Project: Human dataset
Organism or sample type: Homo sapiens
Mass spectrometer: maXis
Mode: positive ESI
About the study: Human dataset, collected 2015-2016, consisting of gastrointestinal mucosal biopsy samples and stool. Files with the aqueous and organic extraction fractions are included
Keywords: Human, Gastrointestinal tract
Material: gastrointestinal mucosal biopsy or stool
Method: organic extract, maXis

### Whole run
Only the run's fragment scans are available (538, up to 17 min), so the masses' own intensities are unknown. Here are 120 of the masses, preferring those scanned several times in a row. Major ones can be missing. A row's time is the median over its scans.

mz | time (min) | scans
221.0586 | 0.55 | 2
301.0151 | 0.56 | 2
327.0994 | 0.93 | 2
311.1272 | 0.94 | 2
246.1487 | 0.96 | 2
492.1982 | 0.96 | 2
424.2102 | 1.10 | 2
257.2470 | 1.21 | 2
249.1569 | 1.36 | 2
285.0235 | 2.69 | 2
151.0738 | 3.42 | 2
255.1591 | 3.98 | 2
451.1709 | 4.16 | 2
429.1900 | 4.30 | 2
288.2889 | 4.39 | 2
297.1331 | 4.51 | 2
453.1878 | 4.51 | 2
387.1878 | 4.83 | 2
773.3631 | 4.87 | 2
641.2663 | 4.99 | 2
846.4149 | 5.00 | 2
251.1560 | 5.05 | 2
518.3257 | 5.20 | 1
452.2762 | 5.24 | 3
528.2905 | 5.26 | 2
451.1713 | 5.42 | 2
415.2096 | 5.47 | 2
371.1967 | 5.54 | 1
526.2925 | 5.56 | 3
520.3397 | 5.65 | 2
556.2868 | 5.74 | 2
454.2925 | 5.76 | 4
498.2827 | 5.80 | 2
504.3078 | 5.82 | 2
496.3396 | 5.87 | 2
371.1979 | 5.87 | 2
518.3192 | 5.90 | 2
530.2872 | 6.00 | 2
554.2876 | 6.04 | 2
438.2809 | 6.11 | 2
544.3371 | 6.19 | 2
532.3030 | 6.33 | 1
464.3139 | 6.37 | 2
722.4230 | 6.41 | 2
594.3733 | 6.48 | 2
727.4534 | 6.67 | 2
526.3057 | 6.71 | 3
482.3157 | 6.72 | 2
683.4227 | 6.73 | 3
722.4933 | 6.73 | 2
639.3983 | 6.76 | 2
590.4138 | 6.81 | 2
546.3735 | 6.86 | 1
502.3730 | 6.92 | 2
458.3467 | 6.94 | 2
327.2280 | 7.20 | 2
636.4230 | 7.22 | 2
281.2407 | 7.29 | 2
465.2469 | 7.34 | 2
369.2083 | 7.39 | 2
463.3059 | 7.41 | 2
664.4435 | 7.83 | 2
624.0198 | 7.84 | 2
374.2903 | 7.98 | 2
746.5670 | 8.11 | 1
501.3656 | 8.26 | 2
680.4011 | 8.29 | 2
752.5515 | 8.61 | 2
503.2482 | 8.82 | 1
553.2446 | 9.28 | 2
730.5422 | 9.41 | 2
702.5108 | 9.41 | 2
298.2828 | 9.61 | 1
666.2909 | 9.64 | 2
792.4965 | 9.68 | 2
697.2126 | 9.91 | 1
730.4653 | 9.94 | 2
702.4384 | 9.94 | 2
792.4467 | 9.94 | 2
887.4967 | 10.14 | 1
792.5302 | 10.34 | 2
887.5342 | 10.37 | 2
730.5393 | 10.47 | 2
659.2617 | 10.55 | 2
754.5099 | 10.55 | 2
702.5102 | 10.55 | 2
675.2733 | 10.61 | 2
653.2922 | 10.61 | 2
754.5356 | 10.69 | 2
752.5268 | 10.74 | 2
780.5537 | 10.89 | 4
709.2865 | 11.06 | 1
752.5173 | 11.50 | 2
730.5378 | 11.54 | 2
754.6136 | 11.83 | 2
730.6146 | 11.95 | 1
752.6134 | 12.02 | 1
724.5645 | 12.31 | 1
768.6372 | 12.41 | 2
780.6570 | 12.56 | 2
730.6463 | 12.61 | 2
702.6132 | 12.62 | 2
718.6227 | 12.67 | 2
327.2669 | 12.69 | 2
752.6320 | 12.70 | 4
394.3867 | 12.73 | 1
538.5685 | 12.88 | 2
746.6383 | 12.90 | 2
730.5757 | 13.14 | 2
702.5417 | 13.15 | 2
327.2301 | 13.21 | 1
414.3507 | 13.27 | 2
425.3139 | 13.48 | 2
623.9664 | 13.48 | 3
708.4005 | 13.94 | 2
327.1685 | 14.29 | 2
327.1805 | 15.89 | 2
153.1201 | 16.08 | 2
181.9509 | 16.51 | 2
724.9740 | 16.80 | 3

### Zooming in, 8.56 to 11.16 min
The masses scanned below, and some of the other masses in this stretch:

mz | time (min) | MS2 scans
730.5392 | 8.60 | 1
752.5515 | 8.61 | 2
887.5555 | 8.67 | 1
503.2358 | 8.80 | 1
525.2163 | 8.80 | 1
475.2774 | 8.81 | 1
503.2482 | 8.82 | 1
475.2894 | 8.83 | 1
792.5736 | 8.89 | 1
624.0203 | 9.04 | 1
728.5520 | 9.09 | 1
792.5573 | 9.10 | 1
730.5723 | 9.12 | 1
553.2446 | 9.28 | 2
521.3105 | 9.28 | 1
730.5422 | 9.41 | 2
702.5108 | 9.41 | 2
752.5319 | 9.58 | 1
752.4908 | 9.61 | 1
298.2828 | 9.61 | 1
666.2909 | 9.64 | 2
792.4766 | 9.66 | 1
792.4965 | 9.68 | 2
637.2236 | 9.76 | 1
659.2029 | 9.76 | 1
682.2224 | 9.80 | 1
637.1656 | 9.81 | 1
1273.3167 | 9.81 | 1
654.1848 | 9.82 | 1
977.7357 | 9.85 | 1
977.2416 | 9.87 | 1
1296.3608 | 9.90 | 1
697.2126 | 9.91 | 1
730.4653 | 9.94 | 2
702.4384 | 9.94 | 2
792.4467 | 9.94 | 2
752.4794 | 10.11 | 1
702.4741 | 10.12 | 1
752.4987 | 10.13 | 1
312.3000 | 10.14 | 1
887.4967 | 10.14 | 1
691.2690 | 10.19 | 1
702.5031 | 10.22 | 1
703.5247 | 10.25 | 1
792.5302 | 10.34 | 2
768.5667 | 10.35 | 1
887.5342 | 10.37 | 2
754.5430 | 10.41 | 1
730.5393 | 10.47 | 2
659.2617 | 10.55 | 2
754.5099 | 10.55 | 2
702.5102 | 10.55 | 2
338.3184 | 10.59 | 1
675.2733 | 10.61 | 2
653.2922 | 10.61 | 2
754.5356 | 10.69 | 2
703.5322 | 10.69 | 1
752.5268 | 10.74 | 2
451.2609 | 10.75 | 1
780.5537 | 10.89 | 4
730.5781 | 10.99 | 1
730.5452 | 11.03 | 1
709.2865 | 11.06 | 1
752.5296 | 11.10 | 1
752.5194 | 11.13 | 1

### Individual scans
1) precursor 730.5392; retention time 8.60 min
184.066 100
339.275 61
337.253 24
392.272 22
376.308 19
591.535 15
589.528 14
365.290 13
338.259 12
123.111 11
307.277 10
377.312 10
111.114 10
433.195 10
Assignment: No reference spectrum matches. Formula: undetermined.

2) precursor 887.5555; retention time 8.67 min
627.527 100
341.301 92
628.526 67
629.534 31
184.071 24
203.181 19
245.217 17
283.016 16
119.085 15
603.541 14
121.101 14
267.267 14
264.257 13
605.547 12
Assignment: Best ion formula, uncertain: C47H84O13P+.
Peak formulas, by exact mass: m/z 119.085 C9H11+; m/z 121.101 C9H13+; m/z 267.267 C18H35O+; m/z 283.016 C15H8O4P+; m/z 603.541 C36H76O4P+; m/z 605.547 C39H73O4+

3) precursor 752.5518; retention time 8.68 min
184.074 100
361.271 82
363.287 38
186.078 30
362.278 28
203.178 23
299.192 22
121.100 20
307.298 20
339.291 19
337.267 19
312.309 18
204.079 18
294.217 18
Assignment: Best ion formula, uncertain: C43H79NO7P+. This scan alone may not settle the call.
Peak formulas, by exact mass: m/z 121.100 C9H13+; m/z 203.178 C15H23+; m/z 294.217 C14H33NO3P+; m/z 307.298 C21H39O+; m/z 361.271 C23H37O3+; m/z 363.287 C23H39O3+

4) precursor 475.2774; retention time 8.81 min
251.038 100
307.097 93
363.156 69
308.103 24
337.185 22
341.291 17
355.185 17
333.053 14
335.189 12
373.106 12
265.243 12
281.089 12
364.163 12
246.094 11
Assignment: Best ion formula, uncertain: C22H45NaO7P+. This scan alone may not settle the call. Much of the strong signal is not assigned to this ion.

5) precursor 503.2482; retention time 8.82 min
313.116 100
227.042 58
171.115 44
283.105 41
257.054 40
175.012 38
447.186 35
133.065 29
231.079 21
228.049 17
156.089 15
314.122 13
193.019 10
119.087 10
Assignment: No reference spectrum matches. Formula: undetermined. Mass differences fit C4H8 to 447.186.

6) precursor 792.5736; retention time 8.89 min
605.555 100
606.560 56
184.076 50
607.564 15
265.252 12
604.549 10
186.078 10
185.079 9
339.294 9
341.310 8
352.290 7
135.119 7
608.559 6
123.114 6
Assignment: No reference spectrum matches. Formula: undetermined.

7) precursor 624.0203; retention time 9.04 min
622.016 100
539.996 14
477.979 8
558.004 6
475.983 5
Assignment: Likely inorganic or metal-containing ion.

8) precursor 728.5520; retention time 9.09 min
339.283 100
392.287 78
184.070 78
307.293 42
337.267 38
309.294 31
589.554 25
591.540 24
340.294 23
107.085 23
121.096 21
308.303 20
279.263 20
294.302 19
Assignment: Composition C41H79NO7P+; not identified further. This scan alone may not settle the call.

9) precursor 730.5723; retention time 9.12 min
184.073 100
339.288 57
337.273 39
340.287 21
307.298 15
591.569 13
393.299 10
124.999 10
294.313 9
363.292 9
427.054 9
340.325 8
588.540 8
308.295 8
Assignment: Best ion formula, uncertain: C41H81NO7P+.
Peak formulas, by exact mass: m/z 124.999 C2H6O4P+; m/z 184.073 C5H15NO4P+; m/z 294.313 C20H40N+; m/z 307.298 C21H39O+; m/z 308.295 C20H38NO+; m/z 337.273 C21H37O3+; m/z 339.288 C21H39O3+; m/z 393.299 C24H41O4+; m/z 591.569 C39H75O3+

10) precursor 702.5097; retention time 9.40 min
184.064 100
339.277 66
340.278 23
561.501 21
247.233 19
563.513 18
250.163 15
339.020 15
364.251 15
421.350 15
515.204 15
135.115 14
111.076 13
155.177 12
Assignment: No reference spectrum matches. Formula: undetermined.

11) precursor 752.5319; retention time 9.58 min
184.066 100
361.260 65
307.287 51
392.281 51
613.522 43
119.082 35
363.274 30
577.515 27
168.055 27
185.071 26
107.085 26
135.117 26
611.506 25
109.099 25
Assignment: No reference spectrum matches. Formula: undetermined. By mass alone: 135.117 C10H15+, 107.085 C8H11+.

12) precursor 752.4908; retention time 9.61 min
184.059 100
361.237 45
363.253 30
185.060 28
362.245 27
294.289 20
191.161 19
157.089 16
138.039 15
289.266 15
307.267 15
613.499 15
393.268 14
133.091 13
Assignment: Best ion formula, uncertain: C41H70NO11+.
Peak formulas, by exact mass: m/z 184.059 C8H10NO4+; m/z 361.237 C22H33O4+; m/z 362.245 C25H32NO+; m/z 363.253 C22H35O4+

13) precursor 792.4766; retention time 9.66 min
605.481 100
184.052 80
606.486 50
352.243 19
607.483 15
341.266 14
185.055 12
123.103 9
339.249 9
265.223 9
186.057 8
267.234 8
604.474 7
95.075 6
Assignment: Best ion formula, uncertain: C41H72NNaO10P+. This ion alone may not settle the call.
Peak formulas, by exact mass: m/z 352.243 C18H35NNaO4+

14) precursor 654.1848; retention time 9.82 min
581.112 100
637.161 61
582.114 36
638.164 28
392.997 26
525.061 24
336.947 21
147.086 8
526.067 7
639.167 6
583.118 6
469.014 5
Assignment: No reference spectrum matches. Candidate ion formulas, none certain: C33H31F3N3O6S+, score 0.25. Mass differences fit NH3 to 637.161.

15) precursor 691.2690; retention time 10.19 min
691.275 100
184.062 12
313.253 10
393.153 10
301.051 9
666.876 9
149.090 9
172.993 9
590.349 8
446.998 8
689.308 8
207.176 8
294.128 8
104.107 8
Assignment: Formula only (level 4): C32H35FN10O7, [M+H]+.
Peak formulas, by exact mass: m/z 104.107 C5H14NO+; m/z 207.176 C11H24FO2+; m/z 691.275 C32H36FN10O7+ precursor

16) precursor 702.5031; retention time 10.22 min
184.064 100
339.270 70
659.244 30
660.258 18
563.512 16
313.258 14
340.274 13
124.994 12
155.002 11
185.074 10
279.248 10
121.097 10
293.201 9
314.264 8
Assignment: Best ion formula, uncertain: C38H73NO8P+.
Peak formulas, by exact mass: m/z 339.270 C24H35O+

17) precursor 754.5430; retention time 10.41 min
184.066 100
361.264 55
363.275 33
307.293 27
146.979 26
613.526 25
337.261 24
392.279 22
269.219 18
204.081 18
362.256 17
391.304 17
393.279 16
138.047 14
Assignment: Best ion formula, uncertain: C42H77NO8P+. This scan alone may not settle the call.

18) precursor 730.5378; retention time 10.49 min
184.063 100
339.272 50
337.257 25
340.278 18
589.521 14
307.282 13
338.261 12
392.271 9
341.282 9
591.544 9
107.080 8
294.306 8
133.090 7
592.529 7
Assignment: Best ion formula, uncertain: C40H77NO8P+.
Peak formulas, by exact mass: m/z 589.521 C38H69O4+; m/z 592.529 C37H70NO4+

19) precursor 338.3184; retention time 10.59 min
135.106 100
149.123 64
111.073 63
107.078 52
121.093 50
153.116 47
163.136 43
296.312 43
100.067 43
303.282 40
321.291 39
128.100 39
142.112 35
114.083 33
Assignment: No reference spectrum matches. Formula: undetermined. Mass differences fit NH3 to 321.291, H2O + NH3 to 303.282.

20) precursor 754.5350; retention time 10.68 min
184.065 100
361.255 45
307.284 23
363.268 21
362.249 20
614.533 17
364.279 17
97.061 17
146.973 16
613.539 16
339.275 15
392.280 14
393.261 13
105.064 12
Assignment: Best ion formula, uncertain: C42H77NO8P+.
Peak formulas, by exact mass: m/z 362.249 C25H32NO+; m/z 392.280 C23H38NO4+; m/z 393.261 C23H37O5+

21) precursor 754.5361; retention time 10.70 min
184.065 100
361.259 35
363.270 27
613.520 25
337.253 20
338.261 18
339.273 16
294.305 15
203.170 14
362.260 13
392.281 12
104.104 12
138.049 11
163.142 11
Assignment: Best ion formula, uncertain: C42H77NO8P+.
Peak formulas, by exact mass: m/z 337.253 C24H33O+; m/z 392.281 C23H38NO4+; m/z 613.520 C40H69O4+

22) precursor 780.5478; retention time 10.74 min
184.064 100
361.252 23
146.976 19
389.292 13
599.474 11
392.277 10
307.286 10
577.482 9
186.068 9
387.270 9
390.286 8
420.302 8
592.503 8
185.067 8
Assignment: Tentatively the lipid PC 36:5 (C44H78NO8P, [M+H]+). This scan alone may not settle the call.
Peak formulas, by exact mass: m/z 392.277 C23H38NO4+; m/z 577.482 C36H65O5+

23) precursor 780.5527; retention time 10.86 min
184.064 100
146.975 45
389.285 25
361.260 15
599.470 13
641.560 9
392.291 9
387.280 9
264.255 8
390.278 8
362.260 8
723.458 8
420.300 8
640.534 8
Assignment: Best ion formula, uncertain: C44H79NO8P+.
Peak formulas, by exact mass: m/z 389.285 C28H37O+

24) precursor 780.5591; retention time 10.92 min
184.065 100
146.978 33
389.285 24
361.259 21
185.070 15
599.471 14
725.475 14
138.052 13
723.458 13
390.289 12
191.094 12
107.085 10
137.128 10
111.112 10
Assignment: Tentatively the lipid PC 36:5 (C44H78NO8P, [M+H]+). This scan alone may not settle the call.
Peak formulas, by exact mass: m/z 107.085 C8H11+; m/z 389.285 C28H37O+

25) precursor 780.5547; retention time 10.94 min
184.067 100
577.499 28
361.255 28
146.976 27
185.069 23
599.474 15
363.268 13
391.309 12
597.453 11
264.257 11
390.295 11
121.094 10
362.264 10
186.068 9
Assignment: Best ion formula, uncertain: C44H79NO8P+. This scan alone may not settle the call.

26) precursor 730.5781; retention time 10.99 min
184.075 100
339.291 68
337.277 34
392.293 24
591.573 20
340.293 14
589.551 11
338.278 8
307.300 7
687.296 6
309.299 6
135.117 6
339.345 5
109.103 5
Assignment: Composition C41H81NO7P+; not identified further. Class: Glycerophospholipids.
Peak formulas, by exact mass: m/z 135.117 C10H15+; m/z 184.075 C12H10NO+; m/z 307.300 C21H39O+; m/z 589.551 C39H73O3+; m/z 591.573 C39H75O3+

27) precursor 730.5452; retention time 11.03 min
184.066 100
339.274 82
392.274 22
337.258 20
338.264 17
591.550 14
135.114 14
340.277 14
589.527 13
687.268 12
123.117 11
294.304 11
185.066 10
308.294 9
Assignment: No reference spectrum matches. Formula: undetermined. Mass differences fit C2H8NO4P to 589.527. By mass alone: 123.117 C9H15+.

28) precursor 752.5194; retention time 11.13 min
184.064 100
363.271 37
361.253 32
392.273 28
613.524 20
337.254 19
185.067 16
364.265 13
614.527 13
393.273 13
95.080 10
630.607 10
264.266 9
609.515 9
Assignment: Tentatively the lipid PC 34:5 (C42H74NO8P, [M+H]+). This scan alone may not settle the call.
Peak formulas, by exact mass: m/z 264.266 C18H34N+; m/z 337.254 C24H33O+; m/z 361.253 C26H33O+

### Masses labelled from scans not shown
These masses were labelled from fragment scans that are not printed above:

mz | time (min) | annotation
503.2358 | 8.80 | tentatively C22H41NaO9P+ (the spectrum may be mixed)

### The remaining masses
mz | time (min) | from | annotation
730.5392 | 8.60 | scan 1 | no label
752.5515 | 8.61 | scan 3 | tentatively C43H79NO7P+
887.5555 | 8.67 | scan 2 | tentatively C47H84O13P+
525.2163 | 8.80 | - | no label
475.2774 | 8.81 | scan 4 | tentatively C22H45NaO7P+ (the spectrum may be mixed)
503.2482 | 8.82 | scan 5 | no label
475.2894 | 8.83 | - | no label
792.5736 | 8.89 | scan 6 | no label
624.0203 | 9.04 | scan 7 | probably an inorganic or metal-containing ion
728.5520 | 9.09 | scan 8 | probably C41H79NO7P+
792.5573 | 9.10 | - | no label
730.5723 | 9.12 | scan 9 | tentatively C41H81NO7P+
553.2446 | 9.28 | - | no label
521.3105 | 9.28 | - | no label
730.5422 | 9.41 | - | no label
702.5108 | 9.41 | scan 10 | no label
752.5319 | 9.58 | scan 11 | no label
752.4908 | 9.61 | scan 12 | tentatively C41H70NO11+
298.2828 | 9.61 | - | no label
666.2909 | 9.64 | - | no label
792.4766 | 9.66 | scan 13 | tentatively C41H72NNaO10P+
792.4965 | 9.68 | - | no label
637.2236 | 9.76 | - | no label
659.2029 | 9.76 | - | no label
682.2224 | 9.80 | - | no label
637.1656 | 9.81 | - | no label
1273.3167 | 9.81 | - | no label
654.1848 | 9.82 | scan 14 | no label
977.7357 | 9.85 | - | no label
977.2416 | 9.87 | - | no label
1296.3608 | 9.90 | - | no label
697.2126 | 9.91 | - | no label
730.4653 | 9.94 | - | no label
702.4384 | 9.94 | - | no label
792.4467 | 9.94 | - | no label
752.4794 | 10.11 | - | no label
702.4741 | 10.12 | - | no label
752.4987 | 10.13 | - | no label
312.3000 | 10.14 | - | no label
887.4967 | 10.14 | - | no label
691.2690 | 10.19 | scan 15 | probably C32H35FN10O7 [M+H]+
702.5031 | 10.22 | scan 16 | tentatively C38H73NO8P+
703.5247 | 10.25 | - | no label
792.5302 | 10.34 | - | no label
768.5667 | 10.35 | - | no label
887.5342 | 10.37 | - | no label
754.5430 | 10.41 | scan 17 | tentatively C42H77NO8P+
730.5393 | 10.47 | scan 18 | tentatively C40H77NO8P+
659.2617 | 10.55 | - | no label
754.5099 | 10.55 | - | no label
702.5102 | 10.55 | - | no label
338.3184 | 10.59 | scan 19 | no label
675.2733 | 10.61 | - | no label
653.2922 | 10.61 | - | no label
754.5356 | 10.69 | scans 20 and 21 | tentatively C42H77NO8P+
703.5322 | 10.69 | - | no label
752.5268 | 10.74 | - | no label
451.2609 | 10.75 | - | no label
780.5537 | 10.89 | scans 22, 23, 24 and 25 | tentatively PC 36:5, C44H78NO8P [M+H]+
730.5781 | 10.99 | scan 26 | C41H81NO7P+
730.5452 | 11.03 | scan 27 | no label
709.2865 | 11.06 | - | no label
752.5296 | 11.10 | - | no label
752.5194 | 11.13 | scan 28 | tentatively PC 34:5, C42H74NO8P [M+H]+